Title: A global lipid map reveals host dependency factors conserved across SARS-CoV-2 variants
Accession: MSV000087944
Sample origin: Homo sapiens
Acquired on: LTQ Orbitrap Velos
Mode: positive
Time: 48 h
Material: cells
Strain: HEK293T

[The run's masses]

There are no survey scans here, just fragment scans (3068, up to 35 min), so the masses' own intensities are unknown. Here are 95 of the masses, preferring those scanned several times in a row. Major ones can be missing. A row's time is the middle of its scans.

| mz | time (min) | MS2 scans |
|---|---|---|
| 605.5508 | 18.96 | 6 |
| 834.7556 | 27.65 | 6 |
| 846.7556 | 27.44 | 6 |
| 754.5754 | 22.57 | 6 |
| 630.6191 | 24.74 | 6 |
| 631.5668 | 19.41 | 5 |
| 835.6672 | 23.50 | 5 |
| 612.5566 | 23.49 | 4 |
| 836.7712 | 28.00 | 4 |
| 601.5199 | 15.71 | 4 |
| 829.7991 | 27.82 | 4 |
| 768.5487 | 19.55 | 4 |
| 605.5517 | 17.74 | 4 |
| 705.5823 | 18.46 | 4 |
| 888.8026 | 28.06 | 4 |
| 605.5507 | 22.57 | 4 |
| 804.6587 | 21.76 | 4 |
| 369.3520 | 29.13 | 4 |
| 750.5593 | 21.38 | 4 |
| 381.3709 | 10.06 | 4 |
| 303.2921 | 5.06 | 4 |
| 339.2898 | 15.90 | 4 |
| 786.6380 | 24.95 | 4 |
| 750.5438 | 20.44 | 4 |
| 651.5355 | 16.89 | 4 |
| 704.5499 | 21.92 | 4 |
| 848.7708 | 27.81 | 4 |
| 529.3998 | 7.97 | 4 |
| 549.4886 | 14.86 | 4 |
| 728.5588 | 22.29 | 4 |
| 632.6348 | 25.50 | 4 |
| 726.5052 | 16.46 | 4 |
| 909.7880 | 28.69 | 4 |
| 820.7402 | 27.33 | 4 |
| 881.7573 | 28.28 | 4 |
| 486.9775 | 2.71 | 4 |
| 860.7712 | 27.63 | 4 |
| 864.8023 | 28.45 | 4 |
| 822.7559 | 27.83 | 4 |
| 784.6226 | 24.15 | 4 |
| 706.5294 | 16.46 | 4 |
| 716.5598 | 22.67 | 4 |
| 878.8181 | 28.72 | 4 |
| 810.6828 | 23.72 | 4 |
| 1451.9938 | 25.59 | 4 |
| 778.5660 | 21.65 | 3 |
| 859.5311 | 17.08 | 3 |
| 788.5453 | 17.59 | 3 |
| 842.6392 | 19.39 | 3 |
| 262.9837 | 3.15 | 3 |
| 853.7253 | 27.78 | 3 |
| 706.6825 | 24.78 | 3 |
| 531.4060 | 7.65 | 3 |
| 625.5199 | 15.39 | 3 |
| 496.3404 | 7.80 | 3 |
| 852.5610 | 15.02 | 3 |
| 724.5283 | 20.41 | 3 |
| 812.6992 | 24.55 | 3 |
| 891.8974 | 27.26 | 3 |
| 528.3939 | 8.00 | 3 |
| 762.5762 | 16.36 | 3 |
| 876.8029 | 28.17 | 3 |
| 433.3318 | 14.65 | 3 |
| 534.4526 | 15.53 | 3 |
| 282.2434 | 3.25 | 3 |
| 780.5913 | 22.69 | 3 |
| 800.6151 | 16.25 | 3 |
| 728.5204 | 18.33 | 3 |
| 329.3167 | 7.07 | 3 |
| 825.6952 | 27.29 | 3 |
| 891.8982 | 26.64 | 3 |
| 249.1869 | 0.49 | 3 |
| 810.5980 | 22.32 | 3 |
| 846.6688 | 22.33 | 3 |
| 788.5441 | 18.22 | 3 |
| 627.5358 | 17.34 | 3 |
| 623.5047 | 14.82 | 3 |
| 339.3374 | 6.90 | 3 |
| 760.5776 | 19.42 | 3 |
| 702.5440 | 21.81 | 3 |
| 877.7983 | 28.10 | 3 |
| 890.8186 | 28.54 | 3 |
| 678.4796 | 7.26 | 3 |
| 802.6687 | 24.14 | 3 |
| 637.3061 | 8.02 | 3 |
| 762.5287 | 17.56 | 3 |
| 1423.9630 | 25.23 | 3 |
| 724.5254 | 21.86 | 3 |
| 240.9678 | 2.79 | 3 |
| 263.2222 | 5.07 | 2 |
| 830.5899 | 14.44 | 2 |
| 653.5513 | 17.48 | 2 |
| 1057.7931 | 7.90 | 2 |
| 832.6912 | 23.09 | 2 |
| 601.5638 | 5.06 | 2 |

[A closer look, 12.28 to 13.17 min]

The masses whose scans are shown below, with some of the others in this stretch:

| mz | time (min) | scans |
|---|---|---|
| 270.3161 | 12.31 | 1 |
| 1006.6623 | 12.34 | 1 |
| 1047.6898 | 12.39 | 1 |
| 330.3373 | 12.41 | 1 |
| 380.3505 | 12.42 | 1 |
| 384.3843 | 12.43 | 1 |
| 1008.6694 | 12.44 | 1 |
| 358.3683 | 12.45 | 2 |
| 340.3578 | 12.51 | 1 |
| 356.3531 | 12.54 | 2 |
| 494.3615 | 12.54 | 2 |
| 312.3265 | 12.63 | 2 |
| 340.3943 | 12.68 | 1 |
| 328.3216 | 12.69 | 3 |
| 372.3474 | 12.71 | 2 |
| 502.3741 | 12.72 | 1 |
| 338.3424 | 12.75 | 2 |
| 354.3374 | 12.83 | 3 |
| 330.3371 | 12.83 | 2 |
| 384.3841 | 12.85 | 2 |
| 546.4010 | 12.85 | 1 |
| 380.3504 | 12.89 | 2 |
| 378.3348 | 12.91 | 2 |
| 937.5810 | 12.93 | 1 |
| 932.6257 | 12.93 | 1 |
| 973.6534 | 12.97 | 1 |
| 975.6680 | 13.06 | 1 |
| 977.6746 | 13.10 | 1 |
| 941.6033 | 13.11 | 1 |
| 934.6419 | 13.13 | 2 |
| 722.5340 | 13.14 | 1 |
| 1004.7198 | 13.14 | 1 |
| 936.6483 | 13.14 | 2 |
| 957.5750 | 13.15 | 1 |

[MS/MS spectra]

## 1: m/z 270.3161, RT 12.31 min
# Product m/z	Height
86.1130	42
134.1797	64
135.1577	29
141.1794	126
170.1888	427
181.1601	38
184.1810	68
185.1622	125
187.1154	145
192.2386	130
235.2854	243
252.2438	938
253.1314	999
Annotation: Ion formula probably C18H40N+. Some main peaks are unassigned, so the spectrum may be mixed.

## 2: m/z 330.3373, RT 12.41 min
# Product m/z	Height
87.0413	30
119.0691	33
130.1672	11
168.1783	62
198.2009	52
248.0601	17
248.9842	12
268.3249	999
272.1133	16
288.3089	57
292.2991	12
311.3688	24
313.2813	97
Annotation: Ion formula probably C20H44NO2+. Some main peaks are unassigned, so the spectrum may be mixed.

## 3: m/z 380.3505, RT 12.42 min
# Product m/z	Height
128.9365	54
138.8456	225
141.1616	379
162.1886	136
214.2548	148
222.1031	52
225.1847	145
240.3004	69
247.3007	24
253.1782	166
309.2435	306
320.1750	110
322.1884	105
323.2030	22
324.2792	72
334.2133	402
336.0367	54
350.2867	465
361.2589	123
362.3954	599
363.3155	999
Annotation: Ion formula probably C22H47NNaO2+. This ion alone may not settle the call. Some main peaks are unassigned, so the spectrum may be mixed.

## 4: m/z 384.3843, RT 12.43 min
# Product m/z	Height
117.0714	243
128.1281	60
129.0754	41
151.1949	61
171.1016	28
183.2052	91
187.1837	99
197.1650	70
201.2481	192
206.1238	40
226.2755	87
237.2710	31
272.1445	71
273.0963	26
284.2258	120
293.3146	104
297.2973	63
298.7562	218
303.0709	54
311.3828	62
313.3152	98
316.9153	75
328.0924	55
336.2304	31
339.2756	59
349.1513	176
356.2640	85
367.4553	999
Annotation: Ion formula probably C24H50NO2+. Some main peaks are unassigned, so the spectrum may be mixed.

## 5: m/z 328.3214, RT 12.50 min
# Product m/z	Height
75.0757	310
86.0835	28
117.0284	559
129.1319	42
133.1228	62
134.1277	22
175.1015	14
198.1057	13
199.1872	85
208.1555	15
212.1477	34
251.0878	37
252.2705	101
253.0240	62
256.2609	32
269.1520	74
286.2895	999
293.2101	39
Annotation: Composition C20H42NO2+; not identified further.

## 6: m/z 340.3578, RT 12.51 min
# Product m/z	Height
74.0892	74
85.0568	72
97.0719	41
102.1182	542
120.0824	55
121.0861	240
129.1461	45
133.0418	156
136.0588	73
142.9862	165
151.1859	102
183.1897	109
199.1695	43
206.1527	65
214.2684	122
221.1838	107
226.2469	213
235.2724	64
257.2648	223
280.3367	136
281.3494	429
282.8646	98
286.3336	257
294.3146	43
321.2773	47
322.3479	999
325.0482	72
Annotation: Ion formula probably C22H46NO+. Some main peaks are unassigned, so the spectrum may be mixed.

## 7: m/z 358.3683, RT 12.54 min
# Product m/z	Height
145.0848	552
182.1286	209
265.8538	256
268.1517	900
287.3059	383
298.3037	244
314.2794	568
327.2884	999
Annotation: Ion formula probably C22H48NO2+.

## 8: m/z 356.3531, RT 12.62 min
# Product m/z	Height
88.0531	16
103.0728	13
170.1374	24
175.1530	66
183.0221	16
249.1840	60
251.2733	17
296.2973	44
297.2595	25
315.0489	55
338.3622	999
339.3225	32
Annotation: Ion formula probably C22H46NO2+. Some main peaks are unassigned, so the spectrum may be mixed.

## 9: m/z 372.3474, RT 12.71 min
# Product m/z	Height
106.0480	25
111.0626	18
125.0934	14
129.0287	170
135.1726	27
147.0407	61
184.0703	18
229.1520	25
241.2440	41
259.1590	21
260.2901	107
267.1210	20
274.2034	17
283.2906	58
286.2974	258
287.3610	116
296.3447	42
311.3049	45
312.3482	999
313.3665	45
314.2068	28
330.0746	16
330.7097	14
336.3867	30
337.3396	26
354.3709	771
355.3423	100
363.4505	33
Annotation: Composition C22H46NO3+; not identified further. This scan alone may not settle the call. Some main peaks are unassigned, so the spectrum may be mixed.

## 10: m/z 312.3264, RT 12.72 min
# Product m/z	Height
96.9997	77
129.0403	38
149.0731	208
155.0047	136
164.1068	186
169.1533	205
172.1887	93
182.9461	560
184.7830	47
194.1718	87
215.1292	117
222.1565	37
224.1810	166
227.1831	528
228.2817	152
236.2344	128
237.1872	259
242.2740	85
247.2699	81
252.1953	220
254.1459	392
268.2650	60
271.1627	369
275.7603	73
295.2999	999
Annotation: Composition C20H42NO+; not identified further. Some main peaks are unassigned, so the spectrum may be mixed.

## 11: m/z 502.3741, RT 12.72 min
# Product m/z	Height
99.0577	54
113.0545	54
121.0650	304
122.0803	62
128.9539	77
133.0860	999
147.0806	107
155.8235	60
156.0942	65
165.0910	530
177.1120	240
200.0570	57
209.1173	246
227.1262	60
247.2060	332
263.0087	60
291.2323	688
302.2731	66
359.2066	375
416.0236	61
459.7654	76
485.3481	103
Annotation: [M+NH4]+ of C27H48O7; a weak lead is CCCCCCCCCc1ccc(OCCOCCOCCOCCOCCOCCO)cc1 or something close to it. Confidence 0.51. Likely class: Benzene and substituted derivatives.
Peak assignments:
121.0650 C8H9O+
147.0806 C10H11O+
165.0910 C10H13O2+
209.1173 C12H17O3+
247.2060 C17H27O+
359.2066 C18H31O7+
485.3481 C27H49O7+
Candidates for C27H48O7 [M+NH4]+, with the chance of each:
CCCCCCCCCc1ccc(OCCOCCOCCOCCOCCOCCO)cc1 0.37
CCCCCCC(C)(C)c1ccc(OCCOCCOCCOCCOCCOCCO)cc1 0.29
CCC(C)CCC(CC)c1ccc(OCCOCCOCCOCCOCCOCCO)cc1 0.04
none of these 0.30

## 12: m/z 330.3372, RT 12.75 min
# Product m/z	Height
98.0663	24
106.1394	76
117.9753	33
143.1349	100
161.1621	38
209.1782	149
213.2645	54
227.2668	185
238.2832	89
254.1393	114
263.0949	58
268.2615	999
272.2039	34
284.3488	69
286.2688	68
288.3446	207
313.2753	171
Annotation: Ion formula probably C20H44NO2+.

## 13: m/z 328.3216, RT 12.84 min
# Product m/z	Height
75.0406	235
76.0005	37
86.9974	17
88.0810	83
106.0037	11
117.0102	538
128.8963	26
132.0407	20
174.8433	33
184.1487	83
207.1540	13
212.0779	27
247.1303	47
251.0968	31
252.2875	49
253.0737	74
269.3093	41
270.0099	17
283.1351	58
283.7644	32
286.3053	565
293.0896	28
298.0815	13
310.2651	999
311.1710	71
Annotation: Ion formula probably C20H42NO2+. Some main peaks are unassigned, so the spectrum may be mixed.

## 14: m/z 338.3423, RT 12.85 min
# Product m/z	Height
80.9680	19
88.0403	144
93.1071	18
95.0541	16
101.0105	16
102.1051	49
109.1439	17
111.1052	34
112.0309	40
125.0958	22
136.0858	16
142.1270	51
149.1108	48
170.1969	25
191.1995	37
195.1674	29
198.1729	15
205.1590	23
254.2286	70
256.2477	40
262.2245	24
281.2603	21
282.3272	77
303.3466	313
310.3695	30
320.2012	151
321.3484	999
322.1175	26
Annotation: Composition C22H44NO+; not identified further. This scan alone may not settle the call. Some main peaks are unassigned, so the spectrum may be mixed.

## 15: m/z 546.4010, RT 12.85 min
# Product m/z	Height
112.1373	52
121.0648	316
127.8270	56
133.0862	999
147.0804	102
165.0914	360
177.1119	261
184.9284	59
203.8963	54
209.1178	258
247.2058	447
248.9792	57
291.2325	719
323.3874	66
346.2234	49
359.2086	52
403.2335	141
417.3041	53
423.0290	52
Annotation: [M+NH4]+ of C29H52O8; a weak lead is CCCCCCCCCc1ccc(OCCOCCOCCOCCOCCOCCOCCO)cc1 or something close to it. Confidence 0.51.
Peak assignments:
121.0648 C8H9O+
147.0804 C10H11O+
165.0914 C10H13O2+
209.1178 C12H17O3+
247.2058 C17H27O+
291.2325 C19H31O2+
346.2234 C17H32NO6+
403.2335 C20H35O8+
Candidates for C29H52O8 [M+NH4]+, with the chance of each:
CCCCCCCCCc1ccc(OCCOCCOCCOCCOCCOCCOCCO)cc1 0.21
CCCCCCC(C)(C)c1ccc(OCCOCCOCCOCCOCCOCCOCCO)cc1 0.17
none of these 0.62

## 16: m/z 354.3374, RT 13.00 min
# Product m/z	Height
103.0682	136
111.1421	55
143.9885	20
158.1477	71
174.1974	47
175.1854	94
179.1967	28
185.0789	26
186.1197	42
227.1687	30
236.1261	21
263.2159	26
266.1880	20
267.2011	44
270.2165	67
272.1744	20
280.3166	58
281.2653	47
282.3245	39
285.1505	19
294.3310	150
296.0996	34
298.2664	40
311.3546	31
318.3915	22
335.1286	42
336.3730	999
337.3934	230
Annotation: Ion formula probably C22H44NO2+. This scan alone may not settle the call. Some main peaks are unassigned, so the spectrum may be mixed.

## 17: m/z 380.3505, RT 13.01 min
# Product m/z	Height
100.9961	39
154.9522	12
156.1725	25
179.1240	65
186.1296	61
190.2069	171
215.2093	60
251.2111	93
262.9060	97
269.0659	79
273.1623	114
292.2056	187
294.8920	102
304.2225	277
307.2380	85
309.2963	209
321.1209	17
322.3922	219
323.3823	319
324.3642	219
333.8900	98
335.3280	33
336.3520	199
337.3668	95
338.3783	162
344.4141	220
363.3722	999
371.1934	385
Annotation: Ion formula probably C22H47NNaO2+. This ion alone may not settle the call. Some main peaks are unassigned, so the spectrum may be mixed.

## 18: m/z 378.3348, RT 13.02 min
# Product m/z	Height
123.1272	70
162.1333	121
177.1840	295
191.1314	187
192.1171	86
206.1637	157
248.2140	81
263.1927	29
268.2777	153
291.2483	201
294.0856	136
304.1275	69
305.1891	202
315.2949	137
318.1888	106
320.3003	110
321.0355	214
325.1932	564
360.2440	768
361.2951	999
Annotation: Composition C22H45NNaO2+; not identified further. This ion alone may not settle the call. Some main peaks are unassigned, so the spectrum may be mixed.

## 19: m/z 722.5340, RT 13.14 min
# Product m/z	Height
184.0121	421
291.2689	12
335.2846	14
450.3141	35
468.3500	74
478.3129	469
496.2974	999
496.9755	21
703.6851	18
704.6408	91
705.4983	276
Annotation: Ion formula probably C38H77NO9P+. This scan alone may not settle the call.

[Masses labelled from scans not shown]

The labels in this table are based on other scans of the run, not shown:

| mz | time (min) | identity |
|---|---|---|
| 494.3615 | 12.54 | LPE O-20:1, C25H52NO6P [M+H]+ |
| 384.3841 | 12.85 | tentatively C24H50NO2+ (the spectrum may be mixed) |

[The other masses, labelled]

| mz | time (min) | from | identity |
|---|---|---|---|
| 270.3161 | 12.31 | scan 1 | tentatively C18H40N+ (the spectrum may be mixed) |
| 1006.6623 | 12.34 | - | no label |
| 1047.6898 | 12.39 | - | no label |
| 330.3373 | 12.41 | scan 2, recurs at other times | tentatively C20H44NO2+ (the spectrum may be mixed) (perhaps background, or a peak's tail) |
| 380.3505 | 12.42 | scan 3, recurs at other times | tentatively C22H47NNaO2+ (the spectrum may be mixed) (perhaps background, or a peak's tail) |
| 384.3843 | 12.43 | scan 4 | tentatively C24H50NO2+ (the spectrum may be mixed) |
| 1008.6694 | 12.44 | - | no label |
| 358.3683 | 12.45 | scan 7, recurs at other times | tentatively C22H48NO2+ (perhaps background, or a peak's tail) |
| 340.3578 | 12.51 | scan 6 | tentatively C22H46NO+ (the spectrum may be mixed) |
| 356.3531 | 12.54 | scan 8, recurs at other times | tentatively C22H46NO2+ (the spectrum may be mixed) (perhaps background, or a peak's tail) |
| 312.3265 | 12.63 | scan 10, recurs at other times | probably C20H42NO+ (the spectrum may be mixed) (perhaps background, or a peak's tail) |
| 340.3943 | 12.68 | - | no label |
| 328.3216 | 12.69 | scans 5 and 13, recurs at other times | probably C20H42NO2+ (perhaps background, or a peak's tail) |
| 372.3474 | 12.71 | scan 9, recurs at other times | probably C22H46NO3+ (the spectrum may be mixed) (perhaps background, or a peak's tail) |
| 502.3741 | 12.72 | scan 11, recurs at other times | tentatively CCCCCCCCCc1ccc(OCCOCCOCCOCCOCCOCCO)cc1 or an isomer, C27H48O7 [M+NH4]+, usually a lab contaminant (perhaps background, or a peak's tail) |
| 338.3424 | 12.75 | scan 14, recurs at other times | probably C22H44NO+ (the spectrum may be mixed) (perhaps background, or a peak's tail) |
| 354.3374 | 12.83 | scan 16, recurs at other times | tentatively C22H44NO2+ (the spectrum may be mixed) (perhaps background, or a peak's tail) |
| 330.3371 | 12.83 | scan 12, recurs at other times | tentatively C20H44NO2+ (perhaps background, or a peak's tail) |
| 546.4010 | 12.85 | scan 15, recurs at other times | tentatively CCCCCCCCCc1ccc(OCCOCCOCCOCCOCCOCCOCCO)cc1 or an isomer, C29H52O8 [M+NH4]+, usually a lab contaminant (perhaps background, or a peak's tail) |
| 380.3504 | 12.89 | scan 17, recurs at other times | tentatively C22H47NNaO2+ (the spectrum may be mixed) (perhaps background, or a peak's tail) |
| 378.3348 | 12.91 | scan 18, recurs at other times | probably C22H45NNaO2+ (the spectrum may be mixed) (perhaps background, or a peak's tail) |
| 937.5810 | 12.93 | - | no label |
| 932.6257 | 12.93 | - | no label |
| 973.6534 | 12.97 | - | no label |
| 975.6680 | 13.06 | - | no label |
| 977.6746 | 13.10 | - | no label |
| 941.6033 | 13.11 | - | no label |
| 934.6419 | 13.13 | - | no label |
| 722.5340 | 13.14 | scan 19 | tentatively C38H77NO9P+ |
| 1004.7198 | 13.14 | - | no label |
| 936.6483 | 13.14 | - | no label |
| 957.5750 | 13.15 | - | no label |